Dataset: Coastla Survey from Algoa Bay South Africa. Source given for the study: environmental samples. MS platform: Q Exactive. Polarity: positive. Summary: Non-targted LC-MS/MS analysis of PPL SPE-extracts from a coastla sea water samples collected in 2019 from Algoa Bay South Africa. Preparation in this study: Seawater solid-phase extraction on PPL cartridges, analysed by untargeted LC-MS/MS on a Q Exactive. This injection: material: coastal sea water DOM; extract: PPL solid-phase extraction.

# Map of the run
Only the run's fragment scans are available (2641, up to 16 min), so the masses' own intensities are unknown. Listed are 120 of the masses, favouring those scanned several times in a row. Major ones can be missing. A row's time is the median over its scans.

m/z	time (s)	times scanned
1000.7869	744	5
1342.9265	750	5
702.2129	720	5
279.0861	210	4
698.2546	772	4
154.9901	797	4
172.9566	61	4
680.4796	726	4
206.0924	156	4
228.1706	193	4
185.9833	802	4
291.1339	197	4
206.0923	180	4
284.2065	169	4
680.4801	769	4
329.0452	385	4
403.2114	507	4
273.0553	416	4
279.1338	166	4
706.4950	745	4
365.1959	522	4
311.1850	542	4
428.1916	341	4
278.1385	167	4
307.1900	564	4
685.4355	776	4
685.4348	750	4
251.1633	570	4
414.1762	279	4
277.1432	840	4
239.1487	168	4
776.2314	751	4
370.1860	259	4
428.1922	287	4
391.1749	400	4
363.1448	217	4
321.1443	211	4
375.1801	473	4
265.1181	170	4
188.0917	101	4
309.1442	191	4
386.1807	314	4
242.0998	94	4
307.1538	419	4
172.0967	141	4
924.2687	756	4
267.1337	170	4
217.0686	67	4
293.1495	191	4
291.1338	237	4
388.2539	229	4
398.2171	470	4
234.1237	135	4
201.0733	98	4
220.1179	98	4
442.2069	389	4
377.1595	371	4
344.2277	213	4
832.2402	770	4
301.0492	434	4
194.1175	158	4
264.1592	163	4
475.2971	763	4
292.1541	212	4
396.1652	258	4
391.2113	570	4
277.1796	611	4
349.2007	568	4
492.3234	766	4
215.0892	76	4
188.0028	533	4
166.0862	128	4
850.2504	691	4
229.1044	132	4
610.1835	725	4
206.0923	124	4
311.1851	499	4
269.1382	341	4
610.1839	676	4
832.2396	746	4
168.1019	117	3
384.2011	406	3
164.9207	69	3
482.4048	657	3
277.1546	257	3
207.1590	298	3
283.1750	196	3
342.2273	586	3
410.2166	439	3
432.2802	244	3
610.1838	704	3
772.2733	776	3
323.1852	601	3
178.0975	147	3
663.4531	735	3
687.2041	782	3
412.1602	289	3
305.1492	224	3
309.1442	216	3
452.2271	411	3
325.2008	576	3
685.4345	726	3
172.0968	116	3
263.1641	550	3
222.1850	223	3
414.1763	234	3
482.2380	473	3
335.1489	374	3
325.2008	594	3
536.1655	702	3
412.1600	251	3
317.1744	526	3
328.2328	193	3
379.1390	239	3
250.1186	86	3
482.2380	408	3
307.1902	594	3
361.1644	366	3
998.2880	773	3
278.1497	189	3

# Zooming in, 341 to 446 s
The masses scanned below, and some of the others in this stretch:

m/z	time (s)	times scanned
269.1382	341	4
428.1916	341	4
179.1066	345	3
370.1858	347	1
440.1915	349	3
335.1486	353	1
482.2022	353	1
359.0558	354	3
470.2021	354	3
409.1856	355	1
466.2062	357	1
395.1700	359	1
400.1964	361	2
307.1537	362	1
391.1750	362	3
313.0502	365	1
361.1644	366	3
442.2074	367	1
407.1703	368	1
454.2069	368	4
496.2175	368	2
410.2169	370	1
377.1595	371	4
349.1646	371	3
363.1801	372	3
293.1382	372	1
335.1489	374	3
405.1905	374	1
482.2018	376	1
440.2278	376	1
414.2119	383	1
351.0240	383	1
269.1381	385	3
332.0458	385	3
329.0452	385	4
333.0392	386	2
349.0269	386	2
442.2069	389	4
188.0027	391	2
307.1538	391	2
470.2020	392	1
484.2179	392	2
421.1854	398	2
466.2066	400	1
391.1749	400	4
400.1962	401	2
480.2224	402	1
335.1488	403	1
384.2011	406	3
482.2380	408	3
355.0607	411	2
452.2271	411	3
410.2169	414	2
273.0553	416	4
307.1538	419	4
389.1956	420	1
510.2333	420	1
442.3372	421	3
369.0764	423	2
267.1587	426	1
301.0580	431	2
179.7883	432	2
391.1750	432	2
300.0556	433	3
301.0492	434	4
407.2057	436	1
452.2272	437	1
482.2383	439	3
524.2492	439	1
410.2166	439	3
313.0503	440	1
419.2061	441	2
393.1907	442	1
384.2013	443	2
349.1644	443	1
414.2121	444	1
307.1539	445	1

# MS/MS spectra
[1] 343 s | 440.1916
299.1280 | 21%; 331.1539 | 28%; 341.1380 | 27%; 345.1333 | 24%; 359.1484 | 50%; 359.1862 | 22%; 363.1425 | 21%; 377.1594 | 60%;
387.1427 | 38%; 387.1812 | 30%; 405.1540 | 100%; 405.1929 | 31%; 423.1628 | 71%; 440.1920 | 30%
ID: Likely formula C21H26O9 ([M+NH4]+, ion C21H30NO9+).
Assigned peaks: 299.1280 C18H19O4+; 331.1539 C19H23O5+; 341.1380 C20H21O5+; 345.1333 C19H21O6+; 359.1484 C20H23O6+; 377.1594 C20H25O7+ (CH5NO2 lost); 405.1540 C21H25O8+ (H2O + NH3 lost); 440.1920 C21H30NO9+ precursor

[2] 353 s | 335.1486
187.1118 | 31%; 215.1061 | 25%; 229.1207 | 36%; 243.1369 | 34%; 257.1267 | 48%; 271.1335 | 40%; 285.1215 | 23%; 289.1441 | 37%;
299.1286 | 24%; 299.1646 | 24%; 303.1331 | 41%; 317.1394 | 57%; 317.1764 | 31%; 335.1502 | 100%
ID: Likely formula C18H22O6 ([M+H]+, ion C18H23O6+).
Assigned peaks: 187.1118 C13H15O+; 215.1061 C14H15O2+; 271.1335 C17H19O3+ (CH2O2 + H2O lost); 289.1441 C17H21O4+ (CH2O2 lost); 299.1286 C18H19O4+ (2 H2O lost); 317.1394 C18H21O5+ (H2O lost); 335.1502 C18H23O6+ precursor

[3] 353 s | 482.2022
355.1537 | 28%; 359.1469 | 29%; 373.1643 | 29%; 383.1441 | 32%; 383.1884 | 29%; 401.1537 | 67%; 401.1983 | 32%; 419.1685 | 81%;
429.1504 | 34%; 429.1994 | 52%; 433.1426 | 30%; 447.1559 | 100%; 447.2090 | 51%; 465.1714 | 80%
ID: Ion formula C23H32NO10+; adduct and structure open.
Assigned peaks: 355.1537 C21H23O5+; 373.1643 C21H25O6+; 429.1994 C20H31NO9+•

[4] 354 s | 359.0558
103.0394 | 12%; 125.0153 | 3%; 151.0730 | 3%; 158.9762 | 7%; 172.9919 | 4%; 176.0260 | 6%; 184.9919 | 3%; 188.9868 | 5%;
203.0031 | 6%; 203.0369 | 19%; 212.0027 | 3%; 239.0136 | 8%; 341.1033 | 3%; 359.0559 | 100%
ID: Likely formula C15H16Cl2N2O4 ([M+H]+, ion C15H17Cl2N2O4+).
Assigned peaks: 103.0394 C4H7O3+; 125.0153 C7H6Cl+; 158.9762 C7H5Cl2+; 172.9919 C8H7Cl2+; 176.0260 C10H7ClN+; 184.9919 C9H7Cl2+; 188.9868 C8H7Cl2O+; 203.0031 C9H9Cl2O+; 203.0369 C11H8ClN2+; 212.0027 C10H8Cl2N+; 239.0136 C11H9Cl2N2+; 359.0559 C15H17Cl2N2O4+ precursor

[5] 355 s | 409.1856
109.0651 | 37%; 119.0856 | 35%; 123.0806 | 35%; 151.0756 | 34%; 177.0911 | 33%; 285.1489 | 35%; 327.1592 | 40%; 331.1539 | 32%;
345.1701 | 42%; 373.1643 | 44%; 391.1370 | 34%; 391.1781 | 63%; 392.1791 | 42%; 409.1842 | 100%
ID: Likely formula C21H28O8 ([M+H]+, ion C21H29O8+).
Assigned peaks: 109.0651 C7H9O+; 119.0856 C9H11+; 151.0756 C9H11O2+; 177.0911 C11H13O2+; 285.1489 C18H21O3+; 327.1592 C20H23O4+; 331.1539 C19H23O5+ (C2H6O3 lost); 345.1701 C20H25O5+ (CH2O2 + H2O lost); 373.1643 C21H25O6+ (2 H2O lost); 409.1842 C21H29O8+ precursor

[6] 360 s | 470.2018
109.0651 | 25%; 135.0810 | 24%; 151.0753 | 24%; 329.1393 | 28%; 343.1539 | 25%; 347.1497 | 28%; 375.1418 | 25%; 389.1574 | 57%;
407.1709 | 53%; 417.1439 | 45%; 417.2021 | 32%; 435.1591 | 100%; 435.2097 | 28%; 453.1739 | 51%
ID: Likely formula C22H28O10 ([M+NH4]+, ion C22H32NO10+).
Assigned peaks: 109.0651 C7H9O+; 151.0753 C9H11O2+; 329.1393 C19H21O5+; 343.1539 C20H23O5+; 347.1497 C19H23O6+; 407.1709 C21H27O8+ (CH5NO2 lost)

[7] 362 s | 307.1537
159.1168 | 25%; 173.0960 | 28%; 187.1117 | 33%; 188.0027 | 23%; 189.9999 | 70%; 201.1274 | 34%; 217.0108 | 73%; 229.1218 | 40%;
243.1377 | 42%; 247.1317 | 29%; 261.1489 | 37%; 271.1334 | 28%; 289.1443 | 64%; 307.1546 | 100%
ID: Likely formula C17H22O5 ([M+H]+, ion C17H23O5+).
Structure candidates for C17H22O5 [M+H]+, most likely first: Tenulin, CC1CC2OC(=O)C3(C)C2C(OC3(C)O)C2(C)C(=O)C=CC12, p=0.23; not listed, p=0.77
Assigned peaks: 187.1117 C13H15O+; 201.1274 C14H17O+; 229.1218 C15H17O2+ (C2H6O3 lost); 243.1377 C16H19O2+ (CH2O2 + H2O lost); 261.1489 C16H21O3+ (CH2O2 lost); 271.1334 C17H19O3+ (2 H2O lost); 289.1443 C17H21O4+ (H2O lost); 307.1546 C17H23O5+ precursor

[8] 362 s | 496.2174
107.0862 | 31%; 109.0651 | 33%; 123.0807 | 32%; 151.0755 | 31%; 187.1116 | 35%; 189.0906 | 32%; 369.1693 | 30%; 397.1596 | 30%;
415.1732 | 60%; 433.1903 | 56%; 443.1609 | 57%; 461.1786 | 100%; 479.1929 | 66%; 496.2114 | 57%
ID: Small ions: 151.0755 C9H11O2+, 109.0651 C7H9O+. Formula: undetermined. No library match.

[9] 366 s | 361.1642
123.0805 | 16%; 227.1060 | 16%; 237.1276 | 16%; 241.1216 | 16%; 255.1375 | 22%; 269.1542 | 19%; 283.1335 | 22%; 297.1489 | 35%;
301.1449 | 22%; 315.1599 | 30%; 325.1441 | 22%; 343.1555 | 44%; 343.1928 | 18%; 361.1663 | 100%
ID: Ion formula C20H25O6+; adduct and structure open.
Assigned peaks: 227.1060 C15H15O2+; 237.1276 C17H17O+; 241.1216 C16H17O2+; 255.1375 C17H19O2+; 269.1542 C18H21O2+ (C2H4O4 lost); 283.1335 C18H19O3+ (C2H6O3 lost); 297.1489 C19H21O3+ (CH2O2 + H2O lost); 315.1599 C19H23O4+ (CH2O2 lost); 325.1441 C20H21O4+ (2 H2O lost); 361.1663 C20H25O6+ precursor

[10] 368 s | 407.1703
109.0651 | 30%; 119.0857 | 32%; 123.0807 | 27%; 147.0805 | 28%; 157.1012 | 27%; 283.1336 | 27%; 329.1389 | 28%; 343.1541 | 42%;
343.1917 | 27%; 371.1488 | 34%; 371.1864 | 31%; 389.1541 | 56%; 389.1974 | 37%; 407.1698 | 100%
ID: Likely formula C21H26O8 ([M+H]+, ion C21H27O8+). This scan alone may not settle the call.
Assigned peaks: 109.0651 C7H9O+; 119.0857 C9H11+; 147.0805 C10H11O+; 283.1336 C18H19O3+; 329.1389 C19H21O5+ (C2H6O3 lost); 343.1541 C20H23O5+ (CH2O2 + H2O lost); 371.1488 C21H23O6+ (2 H2O lost); 407.1698 C21H27O8+ precursor

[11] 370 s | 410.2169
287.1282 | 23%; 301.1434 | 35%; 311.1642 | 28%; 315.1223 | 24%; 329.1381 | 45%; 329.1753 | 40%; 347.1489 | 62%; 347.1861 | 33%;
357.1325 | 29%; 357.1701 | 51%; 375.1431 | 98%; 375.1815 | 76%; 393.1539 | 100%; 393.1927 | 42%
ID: Likely formula C21H28O7 ([M+NH4]+, ion C21H32NO7+).
Assigned peaks: 301.1434 C18H21O4+; 311.1642 C20H23O3+; 315.1223 C18H19O5+; 329.1381 C19H21O5+; 329.1753 C20H25O4+; 347.1489 C19H23O6+; 347.1861 C20H27O5+ (CH5NO2 lost); 357.1701 C21H25O5+ (2 H2O + NH3 lost); 375.1815 C21H27O6+ (H2O + NH3 lost)

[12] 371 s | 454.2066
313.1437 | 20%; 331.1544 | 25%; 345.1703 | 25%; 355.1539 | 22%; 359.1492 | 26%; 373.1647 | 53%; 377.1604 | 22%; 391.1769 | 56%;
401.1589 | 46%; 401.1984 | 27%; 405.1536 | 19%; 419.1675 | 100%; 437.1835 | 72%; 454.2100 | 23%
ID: Likely formula C22H28O9 ([M+NH4]+, ion C22H32NO9+).
Assigned peaks: 313.1437 C19H21O4+; 331.1544 C19H23O5+; 345.1703 C20H25O5+; 355.1539 C21H23O5+; 359.1492 C20H23O6+; 373.1647 C21H25O6+; 377.1604 C20H25O7+ (C2H7NO2 lost); 401.1589 C22H25O7+ (2 H2O + NH3 lost); 405.1536 C21H25O8+; 454.2100 C22H32NO9+ precursor

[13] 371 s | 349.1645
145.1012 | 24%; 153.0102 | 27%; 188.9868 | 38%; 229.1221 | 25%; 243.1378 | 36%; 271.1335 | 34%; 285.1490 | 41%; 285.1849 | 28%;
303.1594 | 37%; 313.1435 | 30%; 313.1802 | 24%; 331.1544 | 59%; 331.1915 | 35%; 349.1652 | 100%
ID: Likely formula C19H24O6 ([M+H]+, ion C19H25O6+).
Assigned peaks: 229.1221 C15H17O2+; 243.1378 C16H19O2+; 271.1335 C17H19O3+ (C2H6O3 lost); 285.1490 C18H21O3+ (CH2O2 + H2O lost); 303.1594 C18H23O4+ (CH2O2 lost); 313.1435 C19H21O4+ (2 H2O lost); 331.1544 C19H23O5+ (H2O lost); 349.1652 C19H25O6+ precursor

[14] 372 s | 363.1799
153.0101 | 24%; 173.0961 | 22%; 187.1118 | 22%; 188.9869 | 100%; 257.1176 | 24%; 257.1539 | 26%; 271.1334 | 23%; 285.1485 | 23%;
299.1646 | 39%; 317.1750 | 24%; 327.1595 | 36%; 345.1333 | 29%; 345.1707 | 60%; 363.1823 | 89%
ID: Likely formula C20H26O6 ([M+H]+, ion C20H27O6+).
Structure candidates for C20H28O7 [M+H-H2O]+, most likely first: Chaparrin, CC1=CC(O)C(O)C2(C)C1CC1OC(=O)CC3C(C)C(O)C4(O)OCC13C42, p=0.15; not listed, p=0.85
Assigned peaks: 187.1118 C13H15O+; 257.1176 C16H17O3+; 257.1539 C17H21O2+; 271.1334 C17H19O3+ (C3H8O3 lost); 285.1485 C18H21O3+ (C2H6O3 lost); 299.1646 C19H23O3+ (CH2O2 + H2O lost); 317.1750 C19H25O4+ (CH2O2 lost); 327.1595 C20H23O4+ (2 H2O lost); 345.1707 C20H25O5+ (H2O lost); 363.1823 C20H27O6+ precursor

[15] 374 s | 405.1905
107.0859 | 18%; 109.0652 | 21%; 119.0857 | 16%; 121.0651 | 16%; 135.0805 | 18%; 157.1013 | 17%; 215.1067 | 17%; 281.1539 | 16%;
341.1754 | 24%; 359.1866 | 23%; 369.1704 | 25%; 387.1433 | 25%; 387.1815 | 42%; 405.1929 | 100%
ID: Likely formula C22H28O7 ([M+H]+, ion C22H29O7+).
Assigned peaks: 107.0859 C8H11+; 109.0652 C7H9O+; 119.0857 C9H11+; 121.0651 C8H9O+; 215.1067 C14H15O2+; 281.1539 C19H21O2+; 341.1754 C21H25O4+ (CH2O2 + H2O lost); 359.1866 C21H27O5+ (CH2O2 lost); 369.1704 C22H25O5+ (2 H2O lost); 387.1815 C22H27O6+ (H2O lost); 405.1929 C22H29O7+ precursor

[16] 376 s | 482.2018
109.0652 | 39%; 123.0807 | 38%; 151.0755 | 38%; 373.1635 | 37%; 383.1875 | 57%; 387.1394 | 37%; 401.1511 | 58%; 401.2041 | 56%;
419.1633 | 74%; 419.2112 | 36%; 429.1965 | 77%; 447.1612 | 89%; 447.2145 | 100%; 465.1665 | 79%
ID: Tentative composition C23H32NO10+.

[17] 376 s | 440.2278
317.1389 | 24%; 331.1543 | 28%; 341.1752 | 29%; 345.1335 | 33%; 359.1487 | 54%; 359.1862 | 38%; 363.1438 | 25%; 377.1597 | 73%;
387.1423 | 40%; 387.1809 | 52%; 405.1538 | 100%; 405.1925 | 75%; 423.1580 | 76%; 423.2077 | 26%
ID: Likely formula C22H30O8 ([M+NH4]+, ion C22H34NO8+).
Assigned peaks: 331.1543 C19H23O5+; 341.1752 C21H25O4+; 345.1335 C19H21O6+; 359.1487 C20H23O6+; 359.1862 C21H27O5+; 363.1438 C19H23O7+; 377.1597 C20H25O7+; 387.1809 C22H27O6+ (2 H2O + NH3 lost)

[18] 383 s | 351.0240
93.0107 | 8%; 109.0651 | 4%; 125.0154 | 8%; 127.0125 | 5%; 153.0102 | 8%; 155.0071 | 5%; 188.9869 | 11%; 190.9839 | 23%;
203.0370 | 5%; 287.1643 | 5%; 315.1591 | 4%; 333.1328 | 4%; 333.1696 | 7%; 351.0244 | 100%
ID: Tentative composition C14H16Cl3N2O2+. What was isolated is the M+2 isotope of that ion.

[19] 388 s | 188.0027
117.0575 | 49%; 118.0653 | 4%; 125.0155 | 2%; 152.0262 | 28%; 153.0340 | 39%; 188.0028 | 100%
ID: Ion formula C8H8Cl2N+; adduct and structure open. May be an in-source fragment.
Assigned peaks: 118.0653 C8H8N+ (Cl2 lost); 125.0155 C7H6Cl+ (CH2ClN lost); 152.0262 C8H7ClN+ (HCl lost); 153.0340 C8H8ClN+•; 188.0028 C8H8Cl2N+ precursor

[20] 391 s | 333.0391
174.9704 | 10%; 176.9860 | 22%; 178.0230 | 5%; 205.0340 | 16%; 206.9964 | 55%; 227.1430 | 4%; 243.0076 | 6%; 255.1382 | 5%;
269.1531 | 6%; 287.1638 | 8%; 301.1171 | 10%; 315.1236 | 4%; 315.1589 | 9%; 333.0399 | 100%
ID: Formula: undetermined. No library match.

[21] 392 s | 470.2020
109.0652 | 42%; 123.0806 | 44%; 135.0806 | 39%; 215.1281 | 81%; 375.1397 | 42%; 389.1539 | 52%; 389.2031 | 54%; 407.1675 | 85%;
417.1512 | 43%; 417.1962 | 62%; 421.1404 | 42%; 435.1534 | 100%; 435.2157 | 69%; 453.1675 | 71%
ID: Tentative composition C22H32NO10+.
Assigned peaks: 109.0652 C7H9O+; 215.1281 C11H19O4+

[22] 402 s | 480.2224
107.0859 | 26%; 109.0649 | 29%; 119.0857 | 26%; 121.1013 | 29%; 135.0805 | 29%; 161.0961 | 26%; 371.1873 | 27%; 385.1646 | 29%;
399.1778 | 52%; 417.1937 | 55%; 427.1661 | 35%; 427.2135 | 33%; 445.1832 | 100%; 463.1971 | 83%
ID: Likely formula C24H30O9 ([M+NH4]+, ion C24H34NO9+).
Assigned peaks: 107.0859 C8H11+; 109.0649 C7H9O+; 119.0857 C9H11+; 385.1646 C22H25O6+; 463.1971 C24H31O9+ (NH3 lost)

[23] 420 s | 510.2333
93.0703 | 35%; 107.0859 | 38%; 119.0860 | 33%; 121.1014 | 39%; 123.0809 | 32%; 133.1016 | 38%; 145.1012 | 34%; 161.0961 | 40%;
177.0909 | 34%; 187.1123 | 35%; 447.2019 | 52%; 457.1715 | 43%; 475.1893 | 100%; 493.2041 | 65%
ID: Likely formula C25H32O10 ([M+NH4]+, ion C25H36NO10+).
Assigned peaks: 93.0703 C7H9+; 107.0859 C8H11+; 119.0860 C9H11+; 177.0909 C11H13O2+; 187.1123 C13H15O+; 447.2019 C24H31O8+ (CH5NO2 lost)

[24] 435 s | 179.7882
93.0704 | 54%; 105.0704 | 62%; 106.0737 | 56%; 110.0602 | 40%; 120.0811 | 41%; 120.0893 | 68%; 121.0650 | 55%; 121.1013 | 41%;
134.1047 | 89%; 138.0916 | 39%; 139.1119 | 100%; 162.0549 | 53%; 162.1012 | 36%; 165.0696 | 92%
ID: Formula: undetermined. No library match.

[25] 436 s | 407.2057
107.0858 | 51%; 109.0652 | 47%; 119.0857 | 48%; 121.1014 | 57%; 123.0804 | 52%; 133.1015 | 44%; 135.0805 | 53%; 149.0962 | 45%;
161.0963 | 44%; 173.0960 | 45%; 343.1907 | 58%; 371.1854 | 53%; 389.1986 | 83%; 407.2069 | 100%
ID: Tentative composition C22H31O7+.
Assigned peaks: 107.0858 C8H11+; 109.0652 C7H9O+; 119.0857 C9H11+; 343.1907 C21H27O4+ (CH2O2 + H2O lost); 371.1854 C22H27O5+ (2 H2O lost); 407.2069 C22H31O7+ precursor

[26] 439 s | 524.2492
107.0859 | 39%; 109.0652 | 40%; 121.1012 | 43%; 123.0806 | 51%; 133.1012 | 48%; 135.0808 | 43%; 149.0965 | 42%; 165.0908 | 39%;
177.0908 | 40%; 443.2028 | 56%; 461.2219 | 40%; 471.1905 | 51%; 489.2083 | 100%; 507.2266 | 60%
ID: Likely formula C26H34O10 ([M+NH4]+, ion C26H38NO10+).
Assigned peaks: 107.0859 C8H11+; 109.0652 C7H9O+; 165.0908 C10H13O2+; 177.0908 C11H13O2+

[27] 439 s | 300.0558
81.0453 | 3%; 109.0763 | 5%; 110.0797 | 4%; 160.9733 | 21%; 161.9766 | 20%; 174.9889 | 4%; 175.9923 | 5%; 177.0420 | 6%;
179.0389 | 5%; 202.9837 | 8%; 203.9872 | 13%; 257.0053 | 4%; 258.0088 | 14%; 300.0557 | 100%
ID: Losses from the precursor: C3H6 to 258.0088. Formula: undetermined. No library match.

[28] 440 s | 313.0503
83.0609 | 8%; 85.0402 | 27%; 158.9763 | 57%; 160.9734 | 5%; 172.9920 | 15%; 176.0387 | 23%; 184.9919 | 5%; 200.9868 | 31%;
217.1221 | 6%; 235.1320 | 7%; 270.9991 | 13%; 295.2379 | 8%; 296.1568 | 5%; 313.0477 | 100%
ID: Formula: undetermined. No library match.

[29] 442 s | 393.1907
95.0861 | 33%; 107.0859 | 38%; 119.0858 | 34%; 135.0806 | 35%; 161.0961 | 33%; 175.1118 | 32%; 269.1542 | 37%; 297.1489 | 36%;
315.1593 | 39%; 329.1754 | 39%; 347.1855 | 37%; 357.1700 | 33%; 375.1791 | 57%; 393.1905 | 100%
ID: Likely formula C21H28O7 ([M+H]+, ion C21H29O7+). Class: Prenol lipids.
Assigned peaks: 95.0861 C7H11+; 107.0859 C8H11+; 119.0858 C9H11+; 175.1118 C12H15O+; 269.1542 C18H21O2+; 297.1489 C19H21O3+; 315.1593 C19H23O4+ (C2H6O3 lost); 329.1754 C20H25O4+ (CH2O2 + H2O lost); 347.1855 C20H27O5+ (CH2O2 lost); 357.1700 C21H25O5+ (2 H2O lost); 393.1905 C21H29O7+ precursor

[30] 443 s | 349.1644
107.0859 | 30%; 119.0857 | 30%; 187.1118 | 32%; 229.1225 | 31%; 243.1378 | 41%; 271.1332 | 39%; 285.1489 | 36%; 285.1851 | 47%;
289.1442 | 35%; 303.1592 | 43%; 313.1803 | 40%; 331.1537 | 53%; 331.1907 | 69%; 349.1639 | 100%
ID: Likely formula C19H24O6 ([M+H]+, ion C19H25O6+).
Assigned peaks: 107.0859 C8H11+; 119.0857 C9H11+; 187.1118 C13H15O+; 229.1225 C15H17O2+; 243.1378 C16H19O2+; 271.1332 C17H19O3+ (C2H6O3 lost); 285.1489 C18H21O3+ (CH2O2 + H2O lost); 289.1442 C17H21O4+ (C2H4O2 lost); 303.1592 C18H23O4+ (CH2O2 lost); 331.1537 C19H23O5+ (H2O lost); 349.1639 C19H25O6+ precursor

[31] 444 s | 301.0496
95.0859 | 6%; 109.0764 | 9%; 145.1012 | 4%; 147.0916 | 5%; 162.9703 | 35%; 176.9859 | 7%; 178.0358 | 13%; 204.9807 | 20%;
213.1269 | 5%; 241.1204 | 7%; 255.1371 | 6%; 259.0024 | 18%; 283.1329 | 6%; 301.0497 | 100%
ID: Losses from the precursor: C3H6 to 259.0024. Small ions: 147.0916 C9H11N2+, 109.0764 C6H9N2+, 95.0859 C7H11+. Formula: undetermined. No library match.

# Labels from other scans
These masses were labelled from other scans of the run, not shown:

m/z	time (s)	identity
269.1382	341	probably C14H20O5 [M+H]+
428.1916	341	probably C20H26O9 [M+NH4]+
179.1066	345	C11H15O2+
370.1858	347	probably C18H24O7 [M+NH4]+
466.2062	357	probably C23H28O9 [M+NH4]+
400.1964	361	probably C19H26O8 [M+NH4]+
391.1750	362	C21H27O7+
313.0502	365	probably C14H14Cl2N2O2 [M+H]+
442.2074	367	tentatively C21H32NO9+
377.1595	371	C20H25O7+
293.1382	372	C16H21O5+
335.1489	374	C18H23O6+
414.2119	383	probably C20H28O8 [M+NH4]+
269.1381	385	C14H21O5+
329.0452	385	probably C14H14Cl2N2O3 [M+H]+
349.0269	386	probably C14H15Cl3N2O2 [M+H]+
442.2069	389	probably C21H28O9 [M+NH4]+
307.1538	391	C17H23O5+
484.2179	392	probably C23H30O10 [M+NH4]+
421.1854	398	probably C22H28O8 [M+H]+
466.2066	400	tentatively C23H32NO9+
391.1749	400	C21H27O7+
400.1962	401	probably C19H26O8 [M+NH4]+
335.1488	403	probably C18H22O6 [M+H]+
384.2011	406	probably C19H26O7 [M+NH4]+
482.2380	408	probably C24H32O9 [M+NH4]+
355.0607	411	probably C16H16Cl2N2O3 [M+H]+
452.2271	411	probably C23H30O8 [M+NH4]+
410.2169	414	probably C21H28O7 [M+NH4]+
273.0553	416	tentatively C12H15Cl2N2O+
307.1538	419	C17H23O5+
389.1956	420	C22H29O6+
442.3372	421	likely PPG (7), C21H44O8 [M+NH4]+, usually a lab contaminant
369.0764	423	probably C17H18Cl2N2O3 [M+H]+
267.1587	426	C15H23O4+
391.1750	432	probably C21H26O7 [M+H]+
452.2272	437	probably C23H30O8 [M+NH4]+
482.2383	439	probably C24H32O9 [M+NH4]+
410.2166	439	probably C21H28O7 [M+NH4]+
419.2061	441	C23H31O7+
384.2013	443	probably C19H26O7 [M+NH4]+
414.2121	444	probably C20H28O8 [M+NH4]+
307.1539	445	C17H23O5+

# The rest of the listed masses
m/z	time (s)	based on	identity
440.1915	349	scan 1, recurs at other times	probably C21H26O9 [M+NH4]+ (perhaps background, or a peak's tail)
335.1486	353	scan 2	probably C18H22O6 [M+H]+
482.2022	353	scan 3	C23H32NO10+
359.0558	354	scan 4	probably C15H16Cl2N2O4 [M+H]+
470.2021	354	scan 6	probably C22H28O10 [M+NH4]+
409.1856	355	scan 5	probably C21H28O8 [M+H]+
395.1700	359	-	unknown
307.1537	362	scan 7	probably C17H22O5 [M+H]+
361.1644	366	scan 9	C20H25O6+
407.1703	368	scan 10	probably C21H26O8 [M+H]+
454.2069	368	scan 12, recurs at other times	probably C22H28O9 [M+NH4]+ (perhaps background, or a peak's tail)
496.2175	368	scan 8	unknown
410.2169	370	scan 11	probably C21H28O7 [M+NH4]+
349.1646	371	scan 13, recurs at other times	probably C19H24O6 [M+H]+ (perhaps background, or a peak's tail)
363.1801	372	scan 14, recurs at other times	probably C20H26O6 [M+H]+ (perhaps background, or a peak's tail)
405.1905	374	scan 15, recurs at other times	probably C22H28O7 [M+H]+ (perhaps background, or a peak's tail)
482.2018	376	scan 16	tentatively C23H32NO10+
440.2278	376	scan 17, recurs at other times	probably C22H30O8 [M+NH4]+ (perhaps background, or a peak's tail)
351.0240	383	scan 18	perhaps an isotope peak of C14H16Cl3N2O2+
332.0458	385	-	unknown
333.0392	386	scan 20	unknown
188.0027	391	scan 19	C8H8Cl2N+
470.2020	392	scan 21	tentatively C22H32NO10+
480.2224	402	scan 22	probably C24H30O9 [M+NH4]+
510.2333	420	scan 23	probably C25H32O10 [M+NH4]+
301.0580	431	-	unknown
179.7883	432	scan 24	unknown
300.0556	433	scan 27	unknown
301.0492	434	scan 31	unknown
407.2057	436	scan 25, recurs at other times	tentatively C22H31O7+ (perhaps background, or a peak's tail)
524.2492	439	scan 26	probably C26H34O10 [M+NH4]+
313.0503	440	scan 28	unknown
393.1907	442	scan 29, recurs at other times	probably C21H28O7 [M+H]+ (perhaps background, or a peak's tail)
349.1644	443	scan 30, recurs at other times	probably C19H24O6 [M+H]+ (perhaps background, or a peak's tail)